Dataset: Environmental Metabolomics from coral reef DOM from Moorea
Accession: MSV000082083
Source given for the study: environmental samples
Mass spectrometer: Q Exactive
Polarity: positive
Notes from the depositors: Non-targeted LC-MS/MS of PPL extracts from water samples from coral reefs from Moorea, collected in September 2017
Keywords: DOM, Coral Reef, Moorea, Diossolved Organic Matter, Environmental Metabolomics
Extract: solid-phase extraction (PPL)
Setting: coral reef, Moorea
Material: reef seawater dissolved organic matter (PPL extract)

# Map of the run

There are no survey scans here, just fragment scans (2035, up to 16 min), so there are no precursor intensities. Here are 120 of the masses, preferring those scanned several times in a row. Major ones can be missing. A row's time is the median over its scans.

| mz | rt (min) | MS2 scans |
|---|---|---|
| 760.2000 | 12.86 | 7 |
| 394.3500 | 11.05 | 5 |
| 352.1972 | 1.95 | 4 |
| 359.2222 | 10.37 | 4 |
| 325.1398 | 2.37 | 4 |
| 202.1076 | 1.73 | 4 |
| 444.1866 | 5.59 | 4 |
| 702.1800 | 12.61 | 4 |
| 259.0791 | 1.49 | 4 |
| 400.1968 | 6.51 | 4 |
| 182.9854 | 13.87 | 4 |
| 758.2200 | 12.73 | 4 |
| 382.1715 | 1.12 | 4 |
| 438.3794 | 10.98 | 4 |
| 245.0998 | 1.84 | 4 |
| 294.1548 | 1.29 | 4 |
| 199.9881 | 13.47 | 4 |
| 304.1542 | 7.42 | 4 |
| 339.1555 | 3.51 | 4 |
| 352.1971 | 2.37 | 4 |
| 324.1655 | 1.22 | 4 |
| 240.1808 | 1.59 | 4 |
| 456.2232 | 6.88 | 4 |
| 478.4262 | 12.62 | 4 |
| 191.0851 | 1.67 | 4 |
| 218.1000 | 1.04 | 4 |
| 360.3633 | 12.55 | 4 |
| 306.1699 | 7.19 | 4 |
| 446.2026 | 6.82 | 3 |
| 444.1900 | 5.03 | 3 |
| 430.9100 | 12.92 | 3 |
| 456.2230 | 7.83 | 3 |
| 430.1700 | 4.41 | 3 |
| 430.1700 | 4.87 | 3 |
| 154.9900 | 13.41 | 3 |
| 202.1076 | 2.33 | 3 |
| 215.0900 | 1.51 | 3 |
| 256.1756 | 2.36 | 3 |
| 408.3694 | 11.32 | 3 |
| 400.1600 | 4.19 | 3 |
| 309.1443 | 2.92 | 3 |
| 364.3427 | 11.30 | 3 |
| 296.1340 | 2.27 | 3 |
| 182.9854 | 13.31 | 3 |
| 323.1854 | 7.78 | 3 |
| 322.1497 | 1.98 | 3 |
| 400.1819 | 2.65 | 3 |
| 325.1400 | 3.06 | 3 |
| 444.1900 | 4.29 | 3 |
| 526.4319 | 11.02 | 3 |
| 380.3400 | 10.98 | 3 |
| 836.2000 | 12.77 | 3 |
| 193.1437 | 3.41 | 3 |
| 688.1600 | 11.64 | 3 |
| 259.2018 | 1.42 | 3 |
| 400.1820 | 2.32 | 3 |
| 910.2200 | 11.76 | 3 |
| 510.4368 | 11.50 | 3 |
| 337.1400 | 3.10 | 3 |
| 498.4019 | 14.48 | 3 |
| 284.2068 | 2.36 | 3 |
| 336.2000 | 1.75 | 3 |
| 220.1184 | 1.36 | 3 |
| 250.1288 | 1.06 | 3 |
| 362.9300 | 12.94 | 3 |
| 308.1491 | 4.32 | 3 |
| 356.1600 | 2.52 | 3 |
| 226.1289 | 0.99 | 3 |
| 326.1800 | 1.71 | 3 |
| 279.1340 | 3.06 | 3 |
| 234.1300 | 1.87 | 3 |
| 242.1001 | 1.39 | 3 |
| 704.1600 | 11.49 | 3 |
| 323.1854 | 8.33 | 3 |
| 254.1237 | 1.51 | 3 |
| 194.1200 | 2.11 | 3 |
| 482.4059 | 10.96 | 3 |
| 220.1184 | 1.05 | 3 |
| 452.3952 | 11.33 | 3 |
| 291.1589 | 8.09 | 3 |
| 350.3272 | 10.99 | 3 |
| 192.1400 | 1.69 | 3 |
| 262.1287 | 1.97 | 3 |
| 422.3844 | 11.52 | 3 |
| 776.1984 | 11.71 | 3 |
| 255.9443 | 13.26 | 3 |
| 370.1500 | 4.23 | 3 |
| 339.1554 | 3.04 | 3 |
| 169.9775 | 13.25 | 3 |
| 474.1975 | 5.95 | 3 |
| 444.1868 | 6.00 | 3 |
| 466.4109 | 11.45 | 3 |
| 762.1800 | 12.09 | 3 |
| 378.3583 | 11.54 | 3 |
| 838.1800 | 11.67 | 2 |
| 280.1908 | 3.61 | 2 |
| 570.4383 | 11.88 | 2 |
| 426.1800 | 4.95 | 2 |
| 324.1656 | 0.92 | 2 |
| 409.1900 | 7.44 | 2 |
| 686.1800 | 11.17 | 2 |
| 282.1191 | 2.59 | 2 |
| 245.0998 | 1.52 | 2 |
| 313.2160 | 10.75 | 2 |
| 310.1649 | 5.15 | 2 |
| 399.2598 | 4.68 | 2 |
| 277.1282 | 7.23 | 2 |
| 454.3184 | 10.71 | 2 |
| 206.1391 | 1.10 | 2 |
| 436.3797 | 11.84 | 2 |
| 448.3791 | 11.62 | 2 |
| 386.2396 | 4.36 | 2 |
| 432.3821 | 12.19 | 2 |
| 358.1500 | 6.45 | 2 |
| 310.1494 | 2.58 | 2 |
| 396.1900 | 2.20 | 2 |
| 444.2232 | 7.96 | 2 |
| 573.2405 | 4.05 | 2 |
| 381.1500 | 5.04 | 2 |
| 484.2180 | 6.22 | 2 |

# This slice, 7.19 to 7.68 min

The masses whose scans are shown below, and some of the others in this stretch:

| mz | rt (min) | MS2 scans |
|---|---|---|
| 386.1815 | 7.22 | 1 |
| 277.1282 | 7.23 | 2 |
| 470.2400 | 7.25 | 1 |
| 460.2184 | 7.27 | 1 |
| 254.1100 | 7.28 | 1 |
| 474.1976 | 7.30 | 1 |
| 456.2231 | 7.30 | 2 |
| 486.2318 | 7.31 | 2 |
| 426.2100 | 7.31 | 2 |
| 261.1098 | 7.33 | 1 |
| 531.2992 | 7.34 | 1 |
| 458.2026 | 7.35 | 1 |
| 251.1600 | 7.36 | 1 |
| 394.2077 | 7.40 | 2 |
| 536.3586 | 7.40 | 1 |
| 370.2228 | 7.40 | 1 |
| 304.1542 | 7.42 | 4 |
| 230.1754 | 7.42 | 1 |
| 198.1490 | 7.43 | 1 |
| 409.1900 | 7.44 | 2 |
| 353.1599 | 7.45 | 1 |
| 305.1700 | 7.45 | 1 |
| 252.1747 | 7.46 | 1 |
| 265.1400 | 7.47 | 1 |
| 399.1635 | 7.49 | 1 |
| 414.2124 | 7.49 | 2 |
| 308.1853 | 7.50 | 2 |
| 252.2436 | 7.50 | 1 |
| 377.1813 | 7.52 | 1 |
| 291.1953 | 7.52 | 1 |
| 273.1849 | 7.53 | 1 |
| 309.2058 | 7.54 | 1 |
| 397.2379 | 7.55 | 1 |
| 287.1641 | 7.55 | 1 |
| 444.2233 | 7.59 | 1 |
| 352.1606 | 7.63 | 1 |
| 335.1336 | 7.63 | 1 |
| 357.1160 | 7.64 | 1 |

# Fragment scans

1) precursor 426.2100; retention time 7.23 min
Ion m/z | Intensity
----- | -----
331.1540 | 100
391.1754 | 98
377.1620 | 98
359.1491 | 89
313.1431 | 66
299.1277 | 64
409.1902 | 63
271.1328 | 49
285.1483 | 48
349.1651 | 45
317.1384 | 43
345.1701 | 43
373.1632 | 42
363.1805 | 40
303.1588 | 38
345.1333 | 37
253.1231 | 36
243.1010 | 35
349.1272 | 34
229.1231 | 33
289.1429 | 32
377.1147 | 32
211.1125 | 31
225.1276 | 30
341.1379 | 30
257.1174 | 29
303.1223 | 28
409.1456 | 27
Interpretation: Formula: undetermined. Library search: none.

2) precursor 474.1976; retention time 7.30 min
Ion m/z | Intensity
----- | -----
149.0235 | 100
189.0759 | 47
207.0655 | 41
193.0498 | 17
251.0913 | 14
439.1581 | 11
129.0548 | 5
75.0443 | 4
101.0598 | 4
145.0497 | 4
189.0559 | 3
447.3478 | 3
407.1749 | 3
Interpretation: C21H32NO11+; most likely C21H28O11 as [M+NH4]+. No structure assigned.
Peaks:
251.0913 = C13H15O5+
207.0655 = C11H11O4+
193.0498 = C10H9O4+
189.0759 = C8H13O5+
149.0235 = C8H5O3+
145.0497 = C6H9O4+
129.0548 = C6H9O3+
101.0598 = C5H9O2+
75.0443 = C3H7O2+

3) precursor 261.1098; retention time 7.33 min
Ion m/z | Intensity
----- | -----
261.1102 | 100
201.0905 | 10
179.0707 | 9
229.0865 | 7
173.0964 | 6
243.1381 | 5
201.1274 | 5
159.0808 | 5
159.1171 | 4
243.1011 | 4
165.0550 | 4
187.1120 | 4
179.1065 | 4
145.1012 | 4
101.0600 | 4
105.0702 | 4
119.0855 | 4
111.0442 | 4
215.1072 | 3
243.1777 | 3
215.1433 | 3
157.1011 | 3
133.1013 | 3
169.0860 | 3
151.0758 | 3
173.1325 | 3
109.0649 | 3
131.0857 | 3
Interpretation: C13H18NaO4+; most likely C13H18O4 as [M+Na]+. No structure assigned. A better scan would help confirm this.
Peaks:
261.1102 = C13H18NaO4+ precursor
201.0905 = C13H13O2+
187.1120 = C13H15O+
179.1065 = C11H15O2+ loss of C2H3NaO2
179.0707 = C10H11O3+ loss of C3H7NaO
173.0964 = C12H13O+
169.0860 = C9H13O3+ loss of C4H5NaO
165.0550 = C9H9O3+ loss of C4H9NaO
159.1171 = C12H15+
159.0808 = C11H11O+
157.1011 = C12H13+
151.0758 = C9H11O2+
145.1012 = C11H13+
133.1013 = C10H13+
131.0857 = C10H11+
119.0855 = C9H11+
111.0442 = C6H7O2+
109.0649 = C7H9O+
105.0702 = C8H9+
101.0600 = C5H9O2+

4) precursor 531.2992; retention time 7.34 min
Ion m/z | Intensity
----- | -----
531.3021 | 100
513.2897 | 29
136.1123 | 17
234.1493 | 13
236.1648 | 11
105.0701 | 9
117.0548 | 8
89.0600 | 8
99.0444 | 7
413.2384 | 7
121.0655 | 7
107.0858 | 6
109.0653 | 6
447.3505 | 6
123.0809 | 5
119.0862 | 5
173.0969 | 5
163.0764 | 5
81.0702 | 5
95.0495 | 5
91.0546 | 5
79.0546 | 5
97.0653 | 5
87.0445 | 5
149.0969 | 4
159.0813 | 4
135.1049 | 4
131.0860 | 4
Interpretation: Precursor loses H2O to 513.2897. Small ions: 136.1123 C9H14N+, 131.0860 C10H11+, 123.0809 C8H11O+, 121.0655 C8H9O+, 119.0862 C9H11+, 117.0548 C5H9O3+, 109.0653 C7H9O+, 107.0858 C8H11+, 105.0701 C8H9+, 99.0444 C5H7O2+, 97.0653 C6H9O+, 95.0495 C6H7O+, 91.0546 C7H7+, 89.0600 C4H9O2+, 87.0445 C4H7O2+, 81.0702 C6H9+, 79.0546 C6H7+. Formula: undetermined. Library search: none.

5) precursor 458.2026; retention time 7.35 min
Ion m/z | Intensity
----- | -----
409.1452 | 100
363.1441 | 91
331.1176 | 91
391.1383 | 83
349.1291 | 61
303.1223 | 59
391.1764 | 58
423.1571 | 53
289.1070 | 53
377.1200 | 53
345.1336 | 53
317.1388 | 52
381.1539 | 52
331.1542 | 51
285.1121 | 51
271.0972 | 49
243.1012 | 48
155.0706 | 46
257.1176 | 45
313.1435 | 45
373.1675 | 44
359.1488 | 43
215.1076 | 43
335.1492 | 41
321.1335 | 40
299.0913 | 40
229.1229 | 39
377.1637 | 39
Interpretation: C21H32NO10+; most likely C21H28O10 as [M+NH4]+. No structure assigned.
Peaks:
391.1383 = C20H23O8+
381.1539 = C19H25O8+ loss of C2H7NO2
363.1441 = C19H23O7+
359.1488 = C20H23O6+
349.1291 = C18H21O7+
345.1336 = C19H21O6+
335.1492 = C18H23O6+
331.1542 = C19H23O5+
331.1176 = C18H19O6+
321.1335 = C17H21O6+
317.1388 = C18H21O5+
313.1435 = C19H21O4+
243.1012 = C15H15O3+
229.1229 = C15H17O2+
215.1076 = C14H15O2+
155.0706 = C8H11O3+

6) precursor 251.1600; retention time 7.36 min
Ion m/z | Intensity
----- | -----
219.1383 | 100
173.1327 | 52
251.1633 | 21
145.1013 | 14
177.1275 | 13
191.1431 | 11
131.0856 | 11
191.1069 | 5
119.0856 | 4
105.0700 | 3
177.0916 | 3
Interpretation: Formula: undetermined. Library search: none.

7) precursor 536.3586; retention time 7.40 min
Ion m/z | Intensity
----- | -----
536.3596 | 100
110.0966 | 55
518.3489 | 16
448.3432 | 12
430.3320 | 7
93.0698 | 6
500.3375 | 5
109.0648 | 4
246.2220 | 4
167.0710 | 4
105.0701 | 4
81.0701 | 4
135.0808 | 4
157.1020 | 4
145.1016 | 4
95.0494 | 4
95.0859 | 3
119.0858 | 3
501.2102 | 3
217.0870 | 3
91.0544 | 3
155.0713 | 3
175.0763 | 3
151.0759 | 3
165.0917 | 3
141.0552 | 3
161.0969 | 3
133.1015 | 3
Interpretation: Composition C30H50NO7+; not identified further.
Peaks:
536.3596 = C30H50NO7+ precursor
518.3489 = C30H48NO6+ loss of H2O
500.3375 = C30H46NO5+ loss of 2 H2O
448.3432 = C27H46NO4+ loss of C3H4O3
430.3320 = C27H44NO3+
246.2220 = C17H28N+
217.0870 = C13H13O3+
175.0763 = C11H11O2+
167.0710 = C9H11O3+
165.0917 = C10H13O2+
161.0969 = C11H13O+
157.1020 = C12H13+
155.0713 = C8H11O3+
151.0759 = C9H11O2+
145.1016 = C11H13+
141.0552 = C7H9O3+
135.0808 = C9H11O+
133.1015 = C10H13+
119.0858 = C9H11+
110.0966 = C7H12N+
109.0648 = C7H9O+
105.0701 = C8H9+
95.0859 = C7H11+
95.0494 = C6H7O+
93.0698 = C7H9+
91.0544 = C7H7+
81.0701 = C6H9+

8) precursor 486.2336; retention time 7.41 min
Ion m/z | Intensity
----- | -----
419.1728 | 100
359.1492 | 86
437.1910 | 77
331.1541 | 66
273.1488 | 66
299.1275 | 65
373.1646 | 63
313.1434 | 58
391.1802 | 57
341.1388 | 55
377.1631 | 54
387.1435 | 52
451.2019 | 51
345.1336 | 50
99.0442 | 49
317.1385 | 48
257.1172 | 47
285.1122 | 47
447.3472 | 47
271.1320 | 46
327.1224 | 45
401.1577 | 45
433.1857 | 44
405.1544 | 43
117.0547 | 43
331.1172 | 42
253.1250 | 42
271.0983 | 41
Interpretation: C23H36NO10+; most likely C23H32O10 as [M+NH4]+. No structure assigned.

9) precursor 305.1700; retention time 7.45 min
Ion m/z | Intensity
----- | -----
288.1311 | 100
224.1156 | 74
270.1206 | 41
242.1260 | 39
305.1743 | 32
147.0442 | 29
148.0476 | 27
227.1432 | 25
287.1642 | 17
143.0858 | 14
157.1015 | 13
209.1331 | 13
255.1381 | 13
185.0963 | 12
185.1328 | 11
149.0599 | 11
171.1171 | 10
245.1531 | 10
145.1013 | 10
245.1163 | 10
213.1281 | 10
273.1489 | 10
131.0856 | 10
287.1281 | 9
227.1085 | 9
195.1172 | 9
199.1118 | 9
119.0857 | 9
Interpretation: Reads as calcium adduct ion (CaC13H31NO2S+).

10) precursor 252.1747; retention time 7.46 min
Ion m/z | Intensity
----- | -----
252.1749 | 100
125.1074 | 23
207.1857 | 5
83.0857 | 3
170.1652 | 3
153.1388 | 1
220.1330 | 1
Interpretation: Ranked ion formulas (unconfirmed): C10H26N3O2S+ 0.23. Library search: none.

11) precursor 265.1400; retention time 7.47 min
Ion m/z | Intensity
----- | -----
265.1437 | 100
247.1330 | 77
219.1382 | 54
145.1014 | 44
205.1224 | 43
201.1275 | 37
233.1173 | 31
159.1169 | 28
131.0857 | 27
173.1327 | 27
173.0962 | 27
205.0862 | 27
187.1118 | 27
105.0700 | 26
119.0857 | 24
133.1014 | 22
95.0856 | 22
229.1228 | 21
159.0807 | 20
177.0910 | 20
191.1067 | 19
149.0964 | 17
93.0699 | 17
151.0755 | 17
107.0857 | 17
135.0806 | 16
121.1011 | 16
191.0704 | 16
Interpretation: Small ions: 121.1011 C9H13+, 107.0857 C8H11+, 95.0856 C7H11+, 93.0699 C7H9+. Formula: undetermined. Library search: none.

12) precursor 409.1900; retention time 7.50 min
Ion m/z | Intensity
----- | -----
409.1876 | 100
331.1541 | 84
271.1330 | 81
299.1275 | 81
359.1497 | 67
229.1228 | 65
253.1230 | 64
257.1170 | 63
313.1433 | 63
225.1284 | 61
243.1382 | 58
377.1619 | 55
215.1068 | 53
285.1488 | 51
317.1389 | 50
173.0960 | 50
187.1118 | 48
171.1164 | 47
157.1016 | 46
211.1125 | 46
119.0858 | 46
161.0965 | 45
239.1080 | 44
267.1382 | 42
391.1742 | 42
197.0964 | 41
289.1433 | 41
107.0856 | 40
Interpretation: Reads as calcium adduct ion (CaC17H36NO5Cl+).

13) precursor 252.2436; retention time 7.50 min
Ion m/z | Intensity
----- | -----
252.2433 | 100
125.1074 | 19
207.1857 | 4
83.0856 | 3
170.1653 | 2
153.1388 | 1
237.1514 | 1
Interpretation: [M+H]+ of C15H29N3; best candidate, uncertain: 2,3-dicyclohexyl-1,1-dimethylguanidine, CN(C)C(=NC1CCCCC1)NC1CCCCC1. Class: Organonitrogen compounds.
Peaks:
252.2433 = C15H30N3+ precursor
207.1857 = C13H23N2+ loss of C2H7N
170.1653 = C9H20N3+ loss of C6H10
153.1388 = C9H17N2+ loss of C6H13N
125.1074 = C7H13N2+
83.0856 = C6H11+
Structure candidates for C15H29N3 [M+H]+, most likely first:
2,3-dicyclohexyl-1,1-dimethylguanidine, CN(C)C(=NC1CCCCC1)NC1CCCCC1: 0.51
something else: 0.49

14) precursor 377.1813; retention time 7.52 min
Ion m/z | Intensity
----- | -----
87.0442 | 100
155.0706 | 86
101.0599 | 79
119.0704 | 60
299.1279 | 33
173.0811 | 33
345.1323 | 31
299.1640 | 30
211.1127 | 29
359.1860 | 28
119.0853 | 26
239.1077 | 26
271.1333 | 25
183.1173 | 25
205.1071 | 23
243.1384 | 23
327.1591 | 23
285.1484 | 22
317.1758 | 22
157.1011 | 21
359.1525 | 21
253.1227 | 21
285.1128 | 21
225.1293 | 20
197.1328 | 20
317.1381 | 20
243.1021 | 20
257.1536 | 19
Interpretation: Best ion formula, uncertain: C17H29O9+. Another ion of the same compound would help confirm this.
Peaks:
243.1384 = C16H19O2+
243.1021 = C15H15O3+
211.1127 = C15H15O+
205.1071 = C9H17O5+
197.1328 = C15H17+
183.1173 = C14H15+
173.0811 = C8H13O4+
157.1011 = C12H13+
155.0706 = C8H11O3+
119.0853 = C9H11+
119.0704 = C5H11O3+
101.0599 = C5H9O2+
87.0442 = C4H7O2+

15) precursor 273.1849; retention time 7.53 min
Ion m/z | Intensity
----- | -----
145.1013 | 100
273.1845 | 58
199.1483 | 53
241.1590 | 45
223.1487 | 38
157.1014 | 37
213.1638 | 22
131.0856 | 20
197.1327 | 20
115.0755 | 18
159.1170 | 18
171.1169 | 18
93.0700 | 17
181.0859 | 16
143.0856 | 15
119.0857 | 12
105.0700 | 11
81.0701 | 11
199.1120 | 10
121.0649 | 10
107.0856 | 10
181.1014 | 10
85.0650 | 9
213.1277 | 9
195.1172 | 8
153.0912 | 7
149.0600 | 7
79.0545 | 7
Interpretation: Composition C18H25O2+; not identified further.
Peaks:
273.1845 = C18H25O2+ precursor
241.1590 = C17H21O+ loss of CH4O
223.1487 = C17H19+
213.1638 = C16H21+ loss of C2H4O2
213.1277 = C15H17O+ loss of C3H8O
199.1483 = C15H19+ loss of C3H6O2
199.1120 = C14H15O+ loss of C4H10O
197.1327 = C15H17+ loss of C3H8O2
195.1172 = C15H15+
171.1169 = C13H15+
159.1170 = C12H15+
157.1014 = C12H13+
153.0912 = C9H13O2+
149.0600 = C9H9O2+
145.1013 = C11H13+
143.0856 = C11H11+
131.0856 = C10H11+
121.0649 = C8H9O+
119.0857 = C9H11+
115.0755 = C6H11O2+
107.0856 = C8H11+
105.0700 = C8H9+
93.0700 = C7H9+
85.0650 = C5H9O+
81.0701 = C6H9+
79.0545 = C6H7+

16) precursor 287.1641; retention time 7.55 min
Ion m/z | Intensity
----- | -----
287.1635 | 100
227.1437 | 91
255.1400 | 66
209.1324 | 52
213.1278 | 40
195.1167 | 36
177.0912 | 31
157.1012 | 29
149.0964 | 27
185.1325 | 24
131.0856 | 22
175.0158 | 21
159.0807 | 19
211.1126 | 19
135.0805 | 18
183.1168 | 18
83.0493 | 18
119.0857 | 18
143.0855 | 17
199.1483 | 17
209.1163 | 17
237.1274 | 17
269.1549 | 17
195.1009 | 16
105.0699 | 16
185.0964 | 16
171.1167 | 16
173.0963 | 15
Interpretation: Composition C18H23O3+; not identified further.
Peaks:
287.1635 = C18H23O3+ precursor
269.1549 = C18H21O2+ loss of H2O
237.1274 = C17H17O+
227.1437 = C16H19O+ loss of C2H4O2
213.1278 = C15H17O+ loss of C3H6O2
211.1126 = C15H15O+ loss of C3H8O2
209.1324 = C16H17+ loss of C2H6O3
199.1483 = C15H19+ loss of C3H4O3
195.1167 = C15H15+ loss of C3H8O3
195.1009 = C11H15O3+ loss of C7H8
185.1325 = C14H17+
185.0964 = C13H13O+
183.1168 = C14H15+
177.0912 = C11H13O2+
173.0963 = C12H13O+
171.1167 = C13H15+
159.0807 = C11H11O+
157.1012 = C12H13+
149.0964 = C10H13O+
143.0855 = C11H11+
135.0805 = C9H11O+
131.0856 = C10H11+
119.0857 = C9H11+
105.0699 = C8H9+
83.0493 = C5H7O+

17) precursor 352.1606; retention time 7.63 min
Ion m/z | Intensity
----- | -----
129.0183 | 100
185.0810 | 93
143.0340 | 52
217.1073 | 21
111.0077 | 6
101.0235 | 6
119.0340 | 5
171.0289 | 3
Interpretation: [M+NH4]+ of C14H22O9; a weak lead is CCCCOC(=O)COC(=O)CC(O)(CC(=O)OC)C(=O)OC or something close to it. Class: Carboxylic acids and derivatives.
Peaks:
217.1073 = C10H17O5+
185.0810 = C9H13O4+
143.0340 = C6H7O4+
129.0183 = C5H5O4+
119.0340 = C4H7O4+
111.0077 = C5H3O3+
101.0235 = C4H5O3+

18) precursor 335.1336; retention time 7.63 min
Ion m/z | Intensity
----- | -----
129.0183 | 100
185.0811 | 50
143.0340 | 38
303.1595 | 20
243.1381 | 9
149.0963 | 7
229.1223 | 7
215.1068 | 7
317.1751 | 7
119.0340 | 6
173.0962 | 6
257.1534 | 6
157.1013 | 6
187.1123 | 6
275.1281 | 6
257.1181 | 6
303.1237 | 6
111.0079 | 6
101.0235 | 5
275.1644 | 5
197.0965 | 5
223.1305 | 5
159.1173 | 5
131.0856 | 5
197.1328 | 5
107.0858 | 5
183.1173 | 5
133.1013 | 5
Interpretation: Appears at about the same time as scan 17, and together they fit one molecule, C14H22O9, as [M+NH4]+ there and [M+H]+ here. So this ion is probably C14H23O9+.
Peaks:
187.1123 = C13H15O+
185.0811 = C9H13O4+
173.0962 = C12H13O+
159.1173 = C12H15+
157.1013 = C12H13+
149.0963 = C10H13O+
143.0340 = C6H7O4+
133.1013 = C10H13+
131.0856 = C10H11+
129.0183 = C5H5O4+
119.0340 = C4H7O4+
111.0079 = C5H3O3+
107.0858 = C8H11+
101.0235 = C4H5O3+
Structure candidates for C14H22O9 [M+H]+, most likely first:
CCCCOC(=O)COC(=O)CC(O)(CC(=O)OC)C(=O)OC: 0.10
something else: 0.90

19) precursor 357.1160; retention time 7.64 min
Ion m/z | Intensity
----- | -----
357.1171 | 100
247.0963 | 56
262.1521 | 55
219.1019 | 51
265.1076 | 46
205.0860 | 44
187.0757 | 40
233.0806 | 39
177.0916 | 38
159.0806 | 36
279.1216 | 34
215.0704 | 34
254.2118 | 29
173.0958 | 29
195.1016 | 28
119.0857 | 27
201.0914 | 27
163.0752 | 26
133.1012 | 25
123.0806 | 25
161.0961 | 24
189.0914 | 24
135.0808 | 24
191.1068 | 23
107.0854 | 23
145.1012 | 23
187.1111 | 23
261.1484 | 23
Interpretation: Comes out with scan 17, and the two masses fit one molecule, C14H22O9, as [M+NH4]+ there and [M+Na]+ here. That would make the ion C14H22NaO9+.
Peaks:
357.1171 = C14H22NaO9+ precursor
279.1216 = C13H20NaO5+ loss of CH2O4
265.1076 = C14H17O5+
233.0806 = C13H13O4+
219.1019 = C13H15O3+
215.0704 = C13H11O3+
205.0860 = C12H13O3+
201.0914 = C13H13O2+
195.1016 = C11H15O3+
191.1068 = C12H15O2+
189.0914 = C12H13O2+
187.1111 = C13H15O+
187.0757 = C12H11O2+
177.0916 = C11H13O2+
173.0958 = C12H13O+
163.0752 = C10H11O2+
161.0961 = C11H13O+
159.0806 = C11H11O+
145.1012 = C11H13+
135.0808 = C9H11O+
133.1012 = C10H13+
123.0806 = C8H11O+
119.0857 = C9H11+
107.0854 = C8H11+

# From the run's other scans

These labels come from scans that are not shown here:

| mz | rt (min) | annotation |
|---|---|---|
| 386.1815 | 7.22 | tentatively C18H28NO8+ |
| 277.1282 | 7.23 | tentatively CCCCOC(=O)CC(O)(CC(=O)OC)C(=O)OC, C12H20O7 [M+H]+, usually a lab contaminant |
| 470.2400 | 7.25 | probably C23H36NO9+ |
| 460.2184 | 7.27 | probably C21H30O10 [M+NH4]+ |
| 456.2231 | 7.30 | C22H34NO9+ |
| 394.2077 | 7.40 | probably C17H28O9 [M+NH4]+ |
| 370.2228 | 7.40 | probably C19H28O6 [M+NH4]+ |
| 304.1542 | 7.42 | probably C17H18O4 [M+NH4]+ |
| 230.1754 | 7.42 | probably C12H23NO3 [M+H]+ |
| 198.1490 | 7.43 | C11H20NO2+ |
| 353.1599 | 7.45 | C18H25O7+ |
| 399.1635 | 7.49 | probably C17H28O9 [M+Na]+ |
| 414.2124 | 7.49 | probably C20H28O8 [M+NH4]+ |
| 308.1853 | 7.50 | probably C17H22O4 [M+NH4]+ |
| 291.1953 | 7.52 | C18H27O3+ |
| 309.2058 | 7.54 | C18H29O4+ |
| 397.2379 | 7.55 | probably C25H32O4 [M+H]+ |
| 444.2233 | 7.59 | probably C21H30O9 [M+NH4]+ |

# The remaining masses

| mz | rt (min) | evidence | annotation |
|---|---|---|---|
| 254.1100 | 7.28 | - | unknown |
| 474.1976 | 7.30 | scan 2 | probably C21H28O11 [M+NH4]+ |
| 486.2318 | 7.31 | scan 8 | probably C23H32O10 [M+NH4]+ |
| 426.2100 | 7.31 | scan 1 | unknown |
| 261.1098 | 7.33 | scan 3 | probably C13H18O4 [M+Na]+ |
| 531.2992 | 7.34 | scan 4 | unknown |
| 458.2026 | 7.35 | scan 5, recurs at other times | probably C21H28O10 [M+NH4]+ (perhaps background, or a peak's tail) |
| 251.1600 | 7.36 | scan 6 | unknown |
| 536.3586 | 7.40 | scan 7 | C30H50NO7+ |
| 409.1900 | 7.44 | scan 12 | probably a calcium adduct ion |
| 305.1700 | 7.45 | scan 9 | probably a calcium adduct ion |
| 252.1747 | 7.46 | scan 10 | unknown |
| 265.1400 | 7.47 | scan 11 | unknown |
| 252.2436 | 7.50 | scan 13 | tentatively 2,3-dicyclohexyl-1,1-dimethylguanidine, C15H29N3 [M+H]+, usually a lab contaminant |
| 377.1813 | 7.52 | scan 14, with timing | probably [M+H]+ of the molecule that gives 399.1635 (C17H28O9) |
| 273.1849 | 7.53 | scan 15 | C18H25O2+ |
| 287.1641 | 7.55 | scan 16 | C18H23O3+ |
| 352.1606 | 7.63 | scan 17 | tentatively CCCCOC(=O)COC(=O)CC(O)(CC(=O)OC)C(=O)OC or an isomer, C14H22O9 [M+NH4]+, usually a lab contaminant |
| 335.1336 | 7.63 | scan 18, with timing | probably [M+H]+ of the molecule that gives 352.1606 (tentatively CCCCOC(=O)COC(=O)CC(O)(CC(=O)OC)C(=O)OC or an isomer), usually a lab contaminant |
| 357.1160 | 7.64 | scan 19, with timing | probably [M+Na]+ of the molecule that gives 352.1606 (tentatively CCCCOC(=O)COC(=O)CC(O)(CC(=O)OC)C(=O)OC or an isomer), usually a lab contaminant |

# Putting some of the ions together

- At 7.49 min, 2 masses probably come from one molecule, C17H28O9: 399.1635 [M+Na]+ and 377.1813 [M+H]+.
- At 7.63 min, 3 masses probably come from one molecule, tentatively CCCCOC(=O)COC(=O)CC(O)(CC(=O)OC)C(=O)OC or an isomer (C14H22O9), usually a lab contaminant: 352.1606 [M+NH4]+, 335.1336 [M+H]+ and 357.1160 [M+Na]+.